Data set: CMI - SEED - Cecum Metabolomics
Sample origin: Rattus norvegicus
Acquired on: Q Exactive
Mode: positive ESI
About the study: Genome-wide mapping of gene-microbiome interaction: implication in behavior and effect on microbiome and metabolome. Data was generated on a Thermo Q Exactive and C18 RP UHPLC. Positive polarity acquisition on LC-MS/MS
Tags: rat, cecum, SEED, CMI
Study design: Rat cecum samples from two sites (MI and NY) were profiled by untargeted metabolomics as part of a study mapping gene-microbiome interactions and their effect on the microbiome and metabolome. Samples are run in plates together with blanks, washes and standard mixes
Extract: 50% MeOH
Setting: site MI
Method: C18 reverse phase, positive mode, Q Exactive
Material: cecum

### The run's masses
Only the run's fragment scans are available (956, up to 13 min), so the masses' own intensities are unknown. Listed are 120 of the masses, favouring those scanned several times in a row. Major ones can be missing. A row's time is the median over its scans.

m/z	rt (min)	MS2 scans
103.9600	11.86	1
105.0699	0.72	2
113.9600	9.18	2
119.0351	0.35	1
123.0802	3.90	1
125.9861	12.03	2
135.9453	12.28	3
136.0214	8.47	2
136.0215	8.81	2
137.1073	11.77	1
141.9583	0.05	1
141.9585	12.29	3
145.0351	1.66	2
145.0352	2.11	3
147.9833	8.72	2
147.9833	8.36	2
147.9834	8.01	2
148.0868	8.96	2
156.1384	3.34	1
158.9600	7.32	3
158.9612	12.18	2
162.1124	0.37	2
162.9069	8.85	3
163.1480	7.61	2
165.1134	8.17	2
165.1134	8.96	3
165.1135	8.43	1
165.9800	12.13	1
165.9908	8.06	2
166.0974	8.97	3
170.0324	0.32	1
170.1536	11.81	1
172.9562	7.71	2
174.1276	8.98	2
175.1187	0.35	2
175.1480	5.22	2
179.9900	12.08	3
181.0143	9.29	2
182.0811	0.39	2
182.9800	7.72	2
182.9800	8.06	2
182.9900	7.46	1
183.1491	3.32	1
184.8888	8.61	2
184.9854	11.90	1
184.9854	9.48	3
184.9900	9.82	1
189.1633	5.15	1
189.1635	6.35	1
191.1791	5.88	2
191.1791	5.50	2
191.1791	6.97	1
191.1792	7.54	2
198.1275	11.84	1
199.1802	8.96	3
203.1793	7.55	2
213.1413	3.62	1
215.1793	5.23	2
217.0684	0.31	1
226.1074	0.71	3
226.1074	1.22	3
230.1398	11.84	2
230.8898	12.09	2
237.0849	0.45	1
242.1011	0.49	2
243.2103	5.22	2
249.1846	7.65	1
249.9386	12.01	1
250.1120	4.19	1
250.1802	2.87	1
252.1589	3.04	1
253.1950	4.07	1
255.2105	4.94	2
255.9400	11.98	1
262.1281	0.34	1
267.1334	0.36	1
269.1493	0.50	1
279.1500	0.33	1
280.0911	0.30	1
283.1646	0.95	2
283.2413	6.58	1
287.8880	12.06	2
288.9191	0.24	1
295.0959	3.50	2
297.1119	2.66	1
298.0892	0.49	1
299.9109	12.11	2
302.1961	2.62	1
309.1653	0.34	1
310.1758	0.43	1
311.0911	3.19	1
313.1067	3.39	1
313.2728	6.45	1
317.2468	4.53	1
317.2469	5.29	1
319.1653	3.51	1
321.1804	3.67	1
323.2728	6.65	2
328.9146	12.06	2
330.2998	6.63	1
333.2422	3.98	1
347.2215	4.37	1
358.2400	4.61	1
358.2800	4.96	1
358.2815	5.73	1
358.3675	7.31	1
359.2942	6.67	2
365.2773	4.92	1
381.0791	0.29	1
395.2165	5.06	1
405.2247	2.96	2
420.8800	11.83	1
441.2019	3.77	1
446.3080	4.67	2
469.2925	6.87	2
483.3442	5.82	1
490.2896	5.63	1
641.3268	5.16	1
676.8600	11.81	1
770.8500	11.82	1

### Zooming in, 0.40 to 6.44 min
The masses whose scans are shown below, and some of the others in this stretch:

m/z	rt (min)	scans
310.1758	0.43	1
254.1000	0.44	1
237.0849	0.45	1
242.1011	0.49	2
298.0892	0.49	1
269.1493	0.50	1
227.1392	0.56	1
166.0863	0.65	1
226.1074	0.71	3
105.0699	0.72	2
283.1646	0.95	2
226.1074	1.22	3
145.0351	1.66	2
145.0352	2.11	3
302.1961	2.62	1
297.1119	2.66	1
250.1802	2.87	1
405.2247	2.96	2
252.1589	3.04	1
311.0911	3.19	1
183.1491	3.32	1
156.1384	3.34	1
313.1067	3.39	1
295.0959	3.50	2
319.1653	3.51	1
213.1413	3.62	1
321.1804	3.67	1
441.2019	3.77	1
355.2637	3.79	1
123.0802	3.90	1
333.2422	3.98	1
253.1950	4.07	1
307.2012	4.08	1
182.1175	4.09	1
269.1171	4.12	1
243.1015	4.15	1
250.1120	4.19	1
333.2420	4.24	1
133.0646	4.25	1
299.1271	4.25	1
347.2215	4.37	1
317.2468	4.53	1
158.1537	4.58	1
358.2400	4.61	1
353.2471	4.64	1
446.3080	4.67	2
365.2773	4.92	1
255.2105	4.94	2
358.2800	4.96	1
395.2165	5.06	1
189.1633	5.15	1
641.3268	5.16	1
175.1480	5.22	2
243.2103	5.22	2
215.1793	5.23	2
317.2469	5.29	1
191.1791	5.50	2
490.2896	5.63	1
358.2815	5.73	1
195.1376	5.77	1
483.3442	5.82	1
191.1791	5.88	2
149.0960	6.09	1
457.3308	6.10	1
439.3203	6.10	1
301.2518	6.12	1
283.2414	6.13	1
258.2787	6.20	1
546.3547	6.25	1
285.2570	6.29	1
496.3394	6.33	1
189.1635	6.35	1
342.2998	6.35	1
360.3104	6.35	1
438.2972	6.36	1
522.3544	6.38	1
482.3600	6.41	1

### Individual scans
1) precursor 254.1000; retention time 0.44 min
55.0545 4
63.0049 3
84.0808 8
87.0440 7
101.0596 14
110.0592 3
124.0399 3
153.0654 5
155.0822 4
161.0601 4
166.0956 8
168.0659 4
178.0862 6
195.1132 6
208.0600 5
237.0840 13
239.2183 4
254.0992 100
C10H17NNaO5+; most likely C10H17NO5 as [M+Na]+. No structure assigned. Another ion of the same compound would help confirm this.
Assigned peaks:
55.0545 C4H7+
84.0808 C5H10N+
87.0440 C4H7O2+
101.0596 C5H9O2+
110.0592 C6H8NO+
124.0399 C6H6NO2+
161.0601 C10H9O2+
168.0659 C8H10NO3+
178.0862 C10H12NO2+
254.0992 C10H17NNaO5+ (precursor)

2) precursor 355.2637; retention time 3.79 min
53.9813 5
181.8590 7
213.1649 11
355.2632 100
Tentative composition C24H35O2+. This scan alone may not settle the call.

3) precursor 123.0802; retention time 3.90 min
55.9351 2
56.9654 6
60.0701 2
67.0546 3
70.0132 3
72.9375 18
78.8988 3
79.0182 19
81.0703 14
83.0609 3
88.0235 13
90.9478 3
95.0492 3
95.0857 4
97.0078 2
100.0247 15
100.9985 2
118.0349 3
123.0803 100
C8H11O+; most likely C8H10O as [M+H]+. No structure assigned.

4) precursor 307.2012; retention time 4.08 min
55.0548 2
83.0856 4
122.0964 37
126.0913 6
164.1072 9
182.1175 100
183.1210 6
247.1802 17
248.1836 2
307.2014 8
Tentative composition C17H27N2O3+.
Assigned peaks:
83.0856 C6H11+
122.0964 C8H12N+
126.0913 C7H12NO+
164.1072 C10H14NO+
182.1175 C10H16NO2+
247.1802 C15H23N2O+ (loss of C2H4O2)
307.2014 C17H27N2O3+ (precursor)

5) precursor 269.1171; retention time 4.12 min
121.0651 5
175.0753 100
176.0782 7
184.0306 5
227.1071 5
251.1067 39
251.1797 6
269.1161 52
The ion is C17H17O3+.
Candidates, with the chance of each:
Diphenolic acid, CC(CCC(=O)O)(c1ccc(O)cc1)c1ccc(O)cc1 as [M+H-H2O]+, p=0.29
CC(=O)C(=Cc1ccc(O)cc1)Cc1ccc(O)cc1 as [M+H]+, p=0.06
other, p=0.65
Assigned peaks:
121.0651 C8H9O+
175.0753 C11H11O2+ (loss of C6H6O)
227.1071 C15H15O2+ (loss of C2H2O)
251.1067 C17H15O2+ (loss of H2O)
269.1161 C17H17O3+ (precursor)

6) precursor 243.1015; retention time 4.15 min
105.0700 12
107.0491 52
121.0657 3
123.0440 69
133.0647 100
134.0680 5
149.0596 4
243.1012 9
Equol, C15H14O3, [M+H]+, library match (level 2). SMILES c1c(O)ccc2c1OCC(c1ccc(O)cc1)C2.
Assigned peaks:
105.0700 C8H9+
107.0491 C7H7O+ hydroxybenzyl
123.0440 C7H7O2+
133.0647 C9H9O+
149.0596 C9H9O2+ from *C1COc2cc(O)ccc2C1
243.1012 C15H15O3+ (precursor)

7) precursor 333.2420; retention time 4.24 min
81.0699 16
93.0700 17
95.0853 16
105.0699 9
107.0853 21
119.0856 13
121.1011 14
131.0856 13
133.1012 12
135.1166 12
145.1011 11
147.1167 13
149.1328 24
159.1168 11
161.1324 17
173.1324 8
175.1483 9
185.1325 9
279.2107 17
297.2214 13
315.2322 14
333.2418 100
C21H33O3+; most likely C21H32O3 as [M+H]+. No structure assigned. Likely class: Steroids and steroid derivatives.
Candidates for C21H32O3 [M+H]+, with the chance of each:
CC12CCC3C(CCC4CC(O)CCC43C)C1CC=C2C(=O)CO (in silico), p=0.10
Alfaxalone, CC(=O)C1CCC2C3CCC4CC(O)CCC4(C)C3C(=O)CC12C, p=0.07
CC(=O)C1=CC(O)C2C3CCC4CC(O)CCC4(C)C3CCC12C, p=0.06
CC(=O)C1CC2C3CCC4CC(O)CCC4(C)C3CCC2(C)C1=O, p=0.04
CC(=O)C12OC1CC1C3CCC4CC(O)CCC4(C)C3CCC12C, p=0.03
other, p=0.70
Assigned peaks:
81.0699 C6H9+
93.0700 C7H9+
95.0853 C7H11+
105.0699 C8H9+
107.0853 C8H11+
119.0856 C9H11+
121.1011 C9H13+
131.0856 C10H11+
133.1012 C10H13+
135.1166 C10H15+
145.1011 C11H13+
147.1167 C11H15+
149.1328 C11H17+
159.1168 C12H15+
161.1324 C12H17+
173.1324 C13H17+
175.1483 C13H19+
185.1325 C14H17+
279.2107 C21H27+ (loss of 3 H2O)
297.2214 C21H29O+ (loss of 2 H2O)
315.2322 C21H31O2+ (loss of H2O)
333.2418 C21H33O3+ (precursor)

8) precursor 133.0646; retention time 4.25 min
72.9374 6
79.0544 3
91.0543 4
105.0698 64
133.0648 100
The ion is C9H9O+.
Candidates, with the chance of each:
indan-2-one, O=C1Cc2ccccc2C1 as [M+H]+, p=0.07
Hydrocinnamic acid, O=C(O)CCc1ccccc1 as [M+H-H2O]+, p=0.03
other, p=0.90
Assigned peaks:
79.0544 C6H7+ (loss of C3H2O)
91.0543 C7H7+ (loss of C2H2O)
105.0698 C8H9+ (loss of CO)
133.0648 C9H9O+ (precursor)

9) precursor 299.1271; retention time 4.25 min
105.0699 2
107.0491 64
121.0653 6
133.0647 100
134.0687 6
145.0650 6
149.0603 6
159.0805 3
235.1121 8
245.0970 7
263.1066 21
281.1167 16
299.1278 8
Enterolactone, C18H18O4, [M+H]+, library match (level 2). SMILES O=C1OCC(Cc2cccc(O)c2)C1Cc1cccc(O)c1. Belongs to Lignans, neolignans and related compounds / Furanoid lignans.
Assigned peaks:
105.0699 C8H9+
107.0491 C7H7O+ from *Cc1cccc(O)c1
121.0653 C8H9O+
133.0647 C9H9O+
145.0650 C10H9O+
149.0603 C9H9O2+
159.0805 C11H11O+
235.1121 C17H15O+ (loss of CH2O2 + H2O)
263.1066 C18H15O2+ (loss of 2 H2O)
281.1167 C18H17O3+ (loss of H2O)
299.1278 C18H19O4+ (precursor)

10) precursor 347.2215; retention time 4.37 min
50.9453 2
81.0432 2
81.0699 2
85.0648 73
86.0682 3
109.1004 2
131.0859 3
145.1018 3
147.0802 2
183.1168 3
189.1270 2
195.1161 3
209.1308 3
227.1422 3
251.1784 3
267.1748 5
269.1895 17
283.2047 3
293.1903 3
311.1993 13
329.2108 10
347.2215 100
C21H31O4+; most likely C21H30O4 as [M+H]+. No structure assigned. Likely class: Steroids and steroid derivatives.
Candidates for C21H30O4 [M+H]+, with the chance of each:
CC(=O)C1CCC2C3=CC(=O)C4CC(O)CCC4(C)C3C(O)CC12C, p=0.11
CC(=O)C1CCC2C3=CC(=O)C4CC(O)C(O)CC4(C)C3CCC12C, p=0.06
CC(=O)C1CCC2C3C(=O)C=C4CC(O)CCC4(C)C3C(O)CC12C, p=0.05
CC(=O)C1CCC2C3CC(O)C4=CC(=O)CC(O)C4(C)C3CCC12C, p=0.04
other, p=0.74
Assigned peaks:
85.0648 C5H9O+
227.1422 C16H19O+
267.1748 C19H23O+
269.1895 C19H25O+ (loss of C2H6O3)
283.2047 C20H27O+ (loss of CH2O2 + H2O)
293.1903 C21H25O+ (loss of 3 H2O)
311.1993 C21H27O2+ (loss of 2 H2O)
329.2108 C21H29O3+ (loss of H2O)
347.2215 C21H31O4+ (precursor)

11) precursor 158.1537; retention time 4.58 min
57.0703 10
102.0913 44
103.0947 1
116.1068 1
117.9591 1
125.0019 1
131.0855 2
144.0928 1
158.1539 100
C9H20NO+; most likely C9H19NO as [M+H]+. No structure assigned.
Assigned peaks:
57.0703 C4H9+
102.0913 C5H12NO+ (loss of C4H8)
158.1539 C9H20NO+ (precursor)

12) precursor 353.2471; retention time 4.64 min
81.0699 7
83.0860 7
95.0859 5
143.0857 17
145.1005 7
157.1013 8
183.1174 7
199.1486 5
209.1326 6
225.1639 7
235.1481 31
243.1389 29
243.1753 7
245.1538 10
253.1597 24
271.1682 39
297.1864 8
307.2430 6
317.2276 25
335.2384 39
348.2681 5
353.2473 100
The ion is C24H33O2+.
Assigned peaks:
81.0699 C6H9+
83.0860 C6H11+
95.0859 C7H11+
143.0857 C11H11+
145.1005 C11H13+
157.1013 C12H13+
183.1174 C14H15+
199.1486 C15H19+
209.1326 C16H17+
225.1639 C17H21+
235.1481 C18H19+
245.1538 C16H21O2+
271.1682 C18H23O2+ (loss of C6H10)
353.2473 C24H33O2+ (precursor)

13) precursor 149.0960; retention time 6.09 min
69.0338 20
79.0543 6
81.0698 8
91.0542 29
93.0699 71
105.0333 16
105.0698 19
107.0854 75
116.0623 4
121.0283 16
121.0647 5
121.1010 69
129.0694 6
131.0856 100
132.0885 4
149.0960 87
The ion is C10H13O+.
Assigned peaks:
69.0338 C4H5O+ (loss of C6H8)
79.0543 C6H7+ (loss of C4H6O)
81.0698 C6H9+ (loss of C4H4O)
91.0542 C7H7+ (loss of C3H6O)
93.0699 C7H9+ (loss of C3H4O)
105.0333 C7H5O+ (loss of C3H8)
105.0698 C8H9+ (loss of C2H4O)
107.0854 C8H11+ (loss of C2H2O)
121.0647 C8H9O+ (loss of C2H4)
121.1010 C9H13+ (loss of CO)
131.0856 C10H11+ (loss of H2O)
149.0960 C10H13O+ (precursor)

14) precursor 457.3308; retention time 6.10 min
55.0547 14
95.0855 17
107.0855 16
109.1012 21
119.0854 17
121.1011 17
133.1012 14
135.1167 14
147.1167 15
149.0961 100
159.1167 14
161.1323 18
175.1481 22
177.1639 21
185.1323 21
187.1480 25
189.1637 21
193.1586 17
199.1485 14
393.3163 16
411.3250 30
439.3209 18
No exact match. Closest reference: Betulonic acid, C=C(C)C1CCC2(C(=O)O)CCC3(C)C(CCC4C5(C)CCC(=O)C(C)(C)C5CCC43C)C12 ([M+H]+ 455.3520), shifted by +1.9793 (+O -CH2). (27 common, 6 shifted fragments) Likely C29H44O4, observed as [M+H]+. The formula is firmer than the structure.
Assigned peaks:
95.0855 C7H11+
107.0855 C8H11+
109.1012 C8H13+
119.0854 C9H11+
121.1011 C9H13+
133.1012 C10H13+
135.1167 C10H15+
147.1167 C11H15+
149.0961 C10H13O+
159.1167 C12H15+
161.1323 C12H17+
175.1481 C13H19+
177.1639 C13H21+
185.1323 C14H17+
187.1480 C14H19+
189.1637 C14H21+
193.1586 C13H21O+
393.3163 C28H41O+ (loss of CH2O2 + H2O)
411.3250 C28H43O2+ (loss of CH2O2)
439.3209 C29H43O3+ (loss of H2O)

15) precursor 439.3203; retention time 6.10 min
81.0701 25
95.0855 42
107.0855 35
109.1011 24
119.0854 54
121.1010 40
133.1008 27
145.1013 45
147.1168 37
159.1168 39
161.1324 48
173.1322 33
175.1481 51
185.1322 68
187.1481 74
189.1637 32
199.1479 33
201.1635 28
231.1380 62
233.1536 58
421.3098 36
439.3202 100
Elutes with scan 14, and together they fit one molecule, C29H44O4, as [M+H]+ there and [M+H-H2O]+ here. So this ion is probably C29H43O3+.
Assigned peaks:
81.0701 C6H9+
95.0855 C7H11+
107.0855 C8H11+
109.1011 C8H13+
119.0854 C9H11+
121.1010 C9H13+
133.1008 C10H13+
145.1013 C11H13+
147.1168 C11H15+
159.1168 C12H15+
161.1324 C12H17+
173.1322 C13H17+
175.1481 C13H19+
185.1322 C14H17+
187.1481 C14H19+
189.1637 C14H21+
199.1479 C15H19+
201.1635 C15H21+
231.1380 C15H19O2+
439.3202 C29H43O3+ (precursor)

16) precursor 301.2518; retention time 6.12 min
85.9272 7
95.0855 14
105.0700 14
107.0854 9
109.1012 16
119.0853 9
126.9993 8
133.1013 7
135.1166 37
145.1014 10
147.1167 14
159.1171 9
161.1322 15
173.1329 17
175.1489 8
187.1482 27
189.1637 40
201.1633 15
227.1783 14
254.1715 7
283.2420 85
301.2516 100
The ion is C21H33O+.
Assigned peaks:
95.0855 C7H11+
105.0700 C8H9+
107.0854 C8H11+
109.1012 C8H13+
119.0853 C9H11+
133.1013 C10H13+
135.1166 C10H15+
145.1014 C11H13+
147.1167 C11H15+
159.1171 C12H15+
161.1322 C12H17+
173.1329 C13H17+
175.1489 C13H19+
187.1482 C14H19+
189.1637 C14H21+
201.1633 C15H21+
227.1783 C17H23+ (loss of C4H10O)
283.2420 C21H31+ (loss of H2O)
301.2516 C21H33O+ (precursor)

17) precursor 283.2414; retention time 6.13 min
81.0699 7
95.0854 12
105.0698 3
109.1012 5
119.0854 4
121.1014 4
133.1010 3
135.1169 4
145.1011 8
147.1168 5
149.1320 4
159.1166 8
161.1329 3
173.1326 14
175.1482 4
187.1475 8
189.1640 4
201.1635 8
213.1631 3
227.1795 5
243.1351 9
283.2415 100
The ion is C21H31+.
Candidates for C21H34O2 [M+H-2H2O]+, with the chance of each:
C=CC1CCC2C3C(O)CC4CC(O)CCC4(C)C3CCC12C, p=0.16
C=CC1CCC2C3CCC4CC(O)CCC4(C)C3CC(O)C12C, p=0.09
other, p=0.75
Assigned peaks:
81.0699 C6H9+
95.0854 C7H11+
105.0698 C8H9+
109.1012 C8H13+
119.0854 C9H11+
121.1014 C9H13+
133.1010 C10H13+
135.1169 C10H15+
145.1011 C11H13+
147.1168 C11H15+
149.1320 C11H17+
159.1166 C12H15+
161.1329 C12H17+
173.1326 C13H17+
175.1482 C13H19+
187.1475 C14H19+ (loss of C7H12)
189.1640 C14H21+ (loss of C7H10)
201.1635 C15H21+ (loss of C6H10)
213.1631 C16H21+ (loss of C5H10)
227.1795 C17H23+ (loss of C4H8)
283.2415 C21H31+ (precursor)

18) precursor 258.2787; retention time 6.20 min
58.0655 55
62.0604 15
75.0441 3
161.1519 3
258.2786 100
C16H36NO+; most likely C16H35NO as [M+H]+. No structure assigned.
Assigned peaks:
58.0655 C3H8N+
62.0604 C2H8NO+
258.2786 C16H36NO+ (precursor)

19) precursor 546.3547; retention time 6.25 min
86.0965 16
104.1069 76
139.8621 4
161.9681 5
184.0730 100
[M+H]+ of LPC 20:3, C28H52NO7P (rule-based lipid annotation). The chain is known only by its carbons and double bonds.
Assigned peaks:
86.0965 C5H12N+
104.1069 C5H14NO+
184.0730 C5H15NO4P+

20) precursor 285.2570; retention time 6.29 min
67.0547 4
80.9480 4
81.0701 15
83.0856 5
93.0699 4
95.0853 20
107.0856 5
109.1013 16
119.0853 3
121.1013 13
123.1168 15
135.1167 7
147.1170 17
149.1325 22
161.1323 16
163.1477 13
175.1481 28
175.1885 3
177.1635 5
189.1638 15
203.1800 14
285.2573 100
The ion is C21H33+. Likely class: Steroids and steroid derivatives.
Candidates, with the chance of each:
pregnanediol, CC(O)C1CCC2C3CCC4CC(O)CCC4(C)C3CCC12C as [M+H-2H2O]+, p=0.46
5alpha-pregnene-3beta-ol, C=CC1CCC2C3CCC4CC(O)CCC4(C)C3CCC12C as [M+H-H2O]+, p=0.04
other, p=0.50
Assigned peaks:
67.0547 C5H7+
81.0701 C6H9+
83.0856 C6H11+
93.0699 C7H9+
95.0853 C7H11+
107.0856 C8H11+
109.1013 C8H13+
119.0853 C9H11+
121.1013 C9H13+
123.1168 C9H15+
135.1167 C10H15+
147.1170 C11H15+
149.1325 C11H17+
161.1323 C12H17+
163.1477 C12H19+
175.1481 C13H19+
177.1635 C13H21+
189.1638 C14H21+ (loss of C7H12)
203.1800 C15H23+ (loss of C6H10)
285.2573 C21H33+ (precursor)

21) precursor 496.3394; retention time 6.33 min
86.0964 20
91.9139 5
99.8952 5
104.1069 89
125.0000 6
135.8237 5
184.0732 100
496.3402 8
Level 3: LPC 16:0 | C24H50NO7P | [M+H]+.
Assigned peaks:
86.0964 C5H12N+
104.1069 C5H14NO+
125.0000 C2H6O4P+
184.0732 C5H15NO4P+
496.3402 C24H51NO7P+ (precursor)

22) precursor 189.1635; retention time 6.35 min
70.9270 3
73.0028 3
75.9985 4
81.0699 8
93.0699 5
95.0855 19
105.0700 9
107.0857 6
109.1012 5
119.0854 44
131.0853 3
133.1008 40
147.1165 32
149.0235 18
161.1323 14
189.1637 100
The ion is C14H21+.
Assigned peaks:
81.0699 C6H9+
93.0699 C7H9+ (loss of C7H12)
95.0855 C7H11+ (loss of C7H10)
105.0700 C8H9+ (loss of C6H12)
107.0857 C8H11+ (loss of C6H10)
109.1012 C8H13+ (loss of C6H8)
119.0854 C9H11+ (loss of C5H10)
131.0853 C10H11+ (loss of C4H10)
133.1008 C10H13+ (loss of C4H8)
147.1165 C11H15+ (loss of C3H6)
161.1323 C12H17+ (loss of C2H4)
189.1637 C14H21+ (precursor)

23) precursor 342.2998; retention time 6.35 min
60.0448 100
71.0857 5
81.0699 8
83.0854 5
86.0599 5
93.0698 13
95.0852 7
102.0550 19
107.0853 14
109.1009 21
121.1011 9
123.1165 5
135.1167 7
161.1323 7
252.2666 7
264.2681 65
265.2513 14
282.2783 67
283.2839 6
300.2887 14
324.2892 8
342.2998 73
The ion is C20H40NO3+.
Assigned peaks:
60.0448 C2H6NO+
71.0857 C5H11+
81.0699 C6H9+
83.0854 C6H11+
86.0599 C4H8NO+
93.0698 C7H9+
95.0852 C7H11+
102.0550 C4H8NO2+
107.0853 C8H11+
109.1009 C8H13+
121.1011 C9H13+
123.1165 C9H15+
135.1167 C10H15+
161.1323 C12H17+
264.2681 C18H34N+ (loss of C2H6O3)
282.2783 C18H36NO+ (loss of C2H4O2)
300.2887 C18H38NO2+ (loss of C2H2O)
324.2892 C20H38NO2+ (loss of H2O)
342.2998 C20H40NO3+ (precursor)

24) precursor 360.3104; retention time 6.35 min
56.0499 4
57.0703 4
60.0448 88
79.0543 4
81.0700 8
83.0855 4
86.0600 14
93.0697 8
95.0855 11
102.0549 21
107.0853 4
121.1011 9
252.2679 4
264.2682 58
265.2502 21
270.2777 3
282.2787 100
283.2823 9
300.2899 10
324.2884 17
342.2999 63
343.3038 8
C20H41NO4, seen as [M+H]+: Cer 20:0;O3. Sum composition; the individual chains are not resolved.
Assigned peaks:
56.0499 C3H6N+
57.0703 C4H9+
60.0448 C2H6NO+
79.0543 C6H7+
81.0700 C6H9+
83.0855 C6H11+
86.0600 C4H8NO+
93.0697 C7H9+
95.0855 C7H11+
102.0549 C4H8NO2+
107.0853 C8H11+
121.1011 C9H13+
252.2679 C17H34N+
264.2682 C18H34N+
282.2787 C18H36NO+ (loss of C2H6O3)
300.2899 C18H38NO2+ (loss of C2H4O2)
324.2884 C20H38NO2+ (loss of 2 H2O)
342.2999 C20H40NO3+ (loss of H2O)

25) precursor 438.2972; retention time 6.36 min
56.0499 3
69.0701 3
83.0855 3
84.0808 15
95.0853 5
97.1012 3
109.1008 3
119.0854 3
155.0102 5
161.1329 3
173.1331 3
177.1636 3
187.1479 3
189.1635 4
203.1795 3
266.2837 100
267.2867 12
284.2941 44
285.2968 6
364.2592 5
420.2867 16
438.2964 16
[M+H]+ of C21H44NO6P. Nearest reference: LPE O-16:1; the fit is partial. Double-bond position and branching are not determined.
Assigned peaks:
83.0855 C6H11+
84.0808 C5H10N+
95.0853 C7H11+
97.1012 C7H13+
155.0102 C3H8O5P+
266.2837 C18H36N+
284.2941 C18H38NO+
420.2867 C21H43NO5P+ (loss of H2O)
438.2964 C21H45NO6P+ (precursor)

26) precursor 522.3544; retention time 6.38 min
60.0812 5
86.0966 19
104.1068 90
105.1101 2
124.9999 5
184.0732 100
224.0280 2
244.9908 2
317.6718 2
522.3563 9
Lipid: LPC 18:1 (C26H52NO7P, [M+H]+).
Assigned peaks:
60.0812 C3H10N+
86.0966 C5H12N+
104.1068 C5H14NO+
124.9999 C2H6O4P+
184.0732 C5H15NO4P+
522.3563 C26H53NO7P+ (precursor)

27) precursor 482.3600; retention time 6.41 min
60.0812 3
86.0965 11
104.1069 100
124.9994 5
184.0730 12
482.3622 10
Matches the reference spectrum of LPC O-16:0: C24H52NO6P, ion [M+H]+. (ether lysophosphatidylcholine).
Assigned peaks:
60.0812 C3H10N+
86.0965 C5H12N+
104.1069 C5H14NO+
124.9994 C2H6O4P+
184.0730 C5H15NO4P+
482.3622 C24H53NO6P+ (precursor)

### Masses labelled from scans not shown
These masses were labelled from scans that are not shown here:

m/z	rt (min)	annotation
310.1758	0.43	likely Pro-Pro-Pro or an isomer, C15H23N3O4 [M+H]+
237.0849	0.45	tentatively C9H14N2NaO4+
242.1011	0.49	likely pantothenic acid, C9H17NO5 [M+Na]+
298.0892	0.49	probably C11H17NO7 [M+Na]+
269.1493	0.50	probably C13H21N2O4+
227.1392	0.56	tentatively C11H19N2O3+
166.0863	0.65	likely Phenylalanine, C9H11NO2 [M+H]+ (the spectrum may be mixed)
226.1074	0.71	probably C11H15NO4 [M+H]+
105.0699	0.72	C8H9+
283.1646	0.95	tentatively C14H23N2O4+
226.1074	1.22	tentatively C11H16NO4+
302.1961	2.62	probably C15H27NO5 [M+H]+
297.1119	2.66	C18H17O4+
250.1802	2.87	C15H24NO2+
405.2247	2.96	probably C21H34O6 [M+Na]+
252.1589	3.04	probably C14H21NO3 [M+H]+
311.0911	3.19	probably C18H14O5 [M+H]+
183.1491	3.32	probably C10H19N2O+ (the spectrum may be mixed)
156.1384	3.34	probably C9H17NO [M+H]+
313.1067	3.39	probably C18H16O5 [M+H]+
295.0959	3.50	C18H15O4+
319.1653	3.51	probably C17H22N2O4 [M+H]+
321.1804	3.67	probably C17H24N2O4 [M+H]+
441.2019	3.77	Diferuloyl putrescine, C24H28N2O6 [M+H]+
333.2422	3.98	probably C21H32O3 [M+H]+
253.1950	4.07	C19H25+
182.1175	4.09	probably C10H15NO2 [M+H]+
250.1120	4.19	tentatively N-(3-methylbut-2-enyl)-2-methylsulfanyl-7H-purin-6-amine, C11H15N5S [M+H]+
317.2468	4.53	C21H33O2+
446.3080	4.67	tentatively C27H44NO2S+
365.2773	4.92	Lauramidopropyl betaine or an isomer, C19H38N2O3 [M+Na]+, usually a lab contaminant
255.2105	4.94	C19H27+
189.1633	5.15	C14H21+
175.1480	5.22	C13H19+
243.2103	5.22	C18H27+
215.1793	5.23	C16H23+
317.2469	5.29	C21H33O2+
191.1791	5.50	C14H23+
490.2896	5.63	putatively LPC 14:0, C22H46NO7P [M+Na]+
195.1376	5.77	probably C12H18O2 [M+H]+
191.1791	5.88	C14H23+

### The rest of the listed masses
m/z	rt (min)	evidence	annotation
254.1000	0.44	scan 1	probably C10H17NO5 [M+Na]+
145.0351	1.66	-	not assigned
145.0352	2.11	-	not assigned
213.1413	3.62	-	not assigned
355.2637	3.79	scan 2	tentatively C24H35O2+
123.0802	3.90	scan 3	probably C8H10O [M+H]+
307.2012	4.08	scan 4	tentatively C17H27N2O3+
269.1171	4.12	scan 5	C17H17O3+
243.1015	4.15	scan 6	putatively Equol, C15H14O3 [M+H]+
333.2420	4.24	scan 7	probably C21H32O3 [M+H]+
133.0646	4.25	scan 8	C9H9O+
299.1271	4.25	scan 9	putatively Enterolactone, C18H18O4 [M+H]+
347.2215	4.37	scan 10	probably C21H30O4 [M+H]+
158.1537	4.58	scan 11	probably C9H19NO [M+H]+
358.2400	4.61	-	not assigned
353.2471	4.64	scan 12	C24H33O2+
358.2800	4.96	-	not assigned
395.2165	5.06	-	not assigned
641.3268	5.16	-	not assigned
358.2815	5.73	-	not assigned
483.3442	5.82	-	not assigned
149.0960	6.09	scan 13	C10H13O+
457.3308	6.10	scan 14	probably C29H44O4 [M+H]+
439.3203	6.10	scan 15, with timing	probably [M+H-H2O]+ of the molecule that gives 457.3308 (C29H44O4)
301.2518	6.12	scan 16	C21H33O+
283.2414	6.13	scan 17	C21H31+
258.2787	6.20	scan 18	probably C16H35NO [M+H]+
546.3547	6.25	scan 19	LPC 20:3, C28H52NO7P [M+H]+
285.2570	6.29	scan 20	C21H33+
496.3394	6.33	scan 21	LPC 16:0, C24H50NO7P [M+H]+
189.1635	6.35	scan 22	C14H21+
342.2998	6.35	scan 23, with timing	probably [M+H-H2O]+ of the molecule that gives 360.3104 (putatively Cer 20:0;O3)
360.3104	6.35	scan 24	putatively Cer 20:0;O3, C20H41NO4 [M+H]+
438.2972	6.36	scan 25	tentatively LPE O-16:1 or an isomer, C21H44NO6P [M+H]+
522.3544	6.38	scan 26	LPC 18:1, C26H52NO7P [M+H]+
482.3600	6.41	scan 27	putatively LPC O-16:0, C24H52NO6P [M+H]+

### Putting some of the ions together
- At 6.10 min, 2 masses probably come from one molecule, C29H44O4: 457.3308 [M+H]+ and 439.3203 [M+H-H2O]+.
- At 6.35 min, 2 masses probably come from one molecule, putatively Cer 20:0;O3 (C20H41NO4): 360.3104 [M+H]+ and 342.2998 [M+H-H2O]+.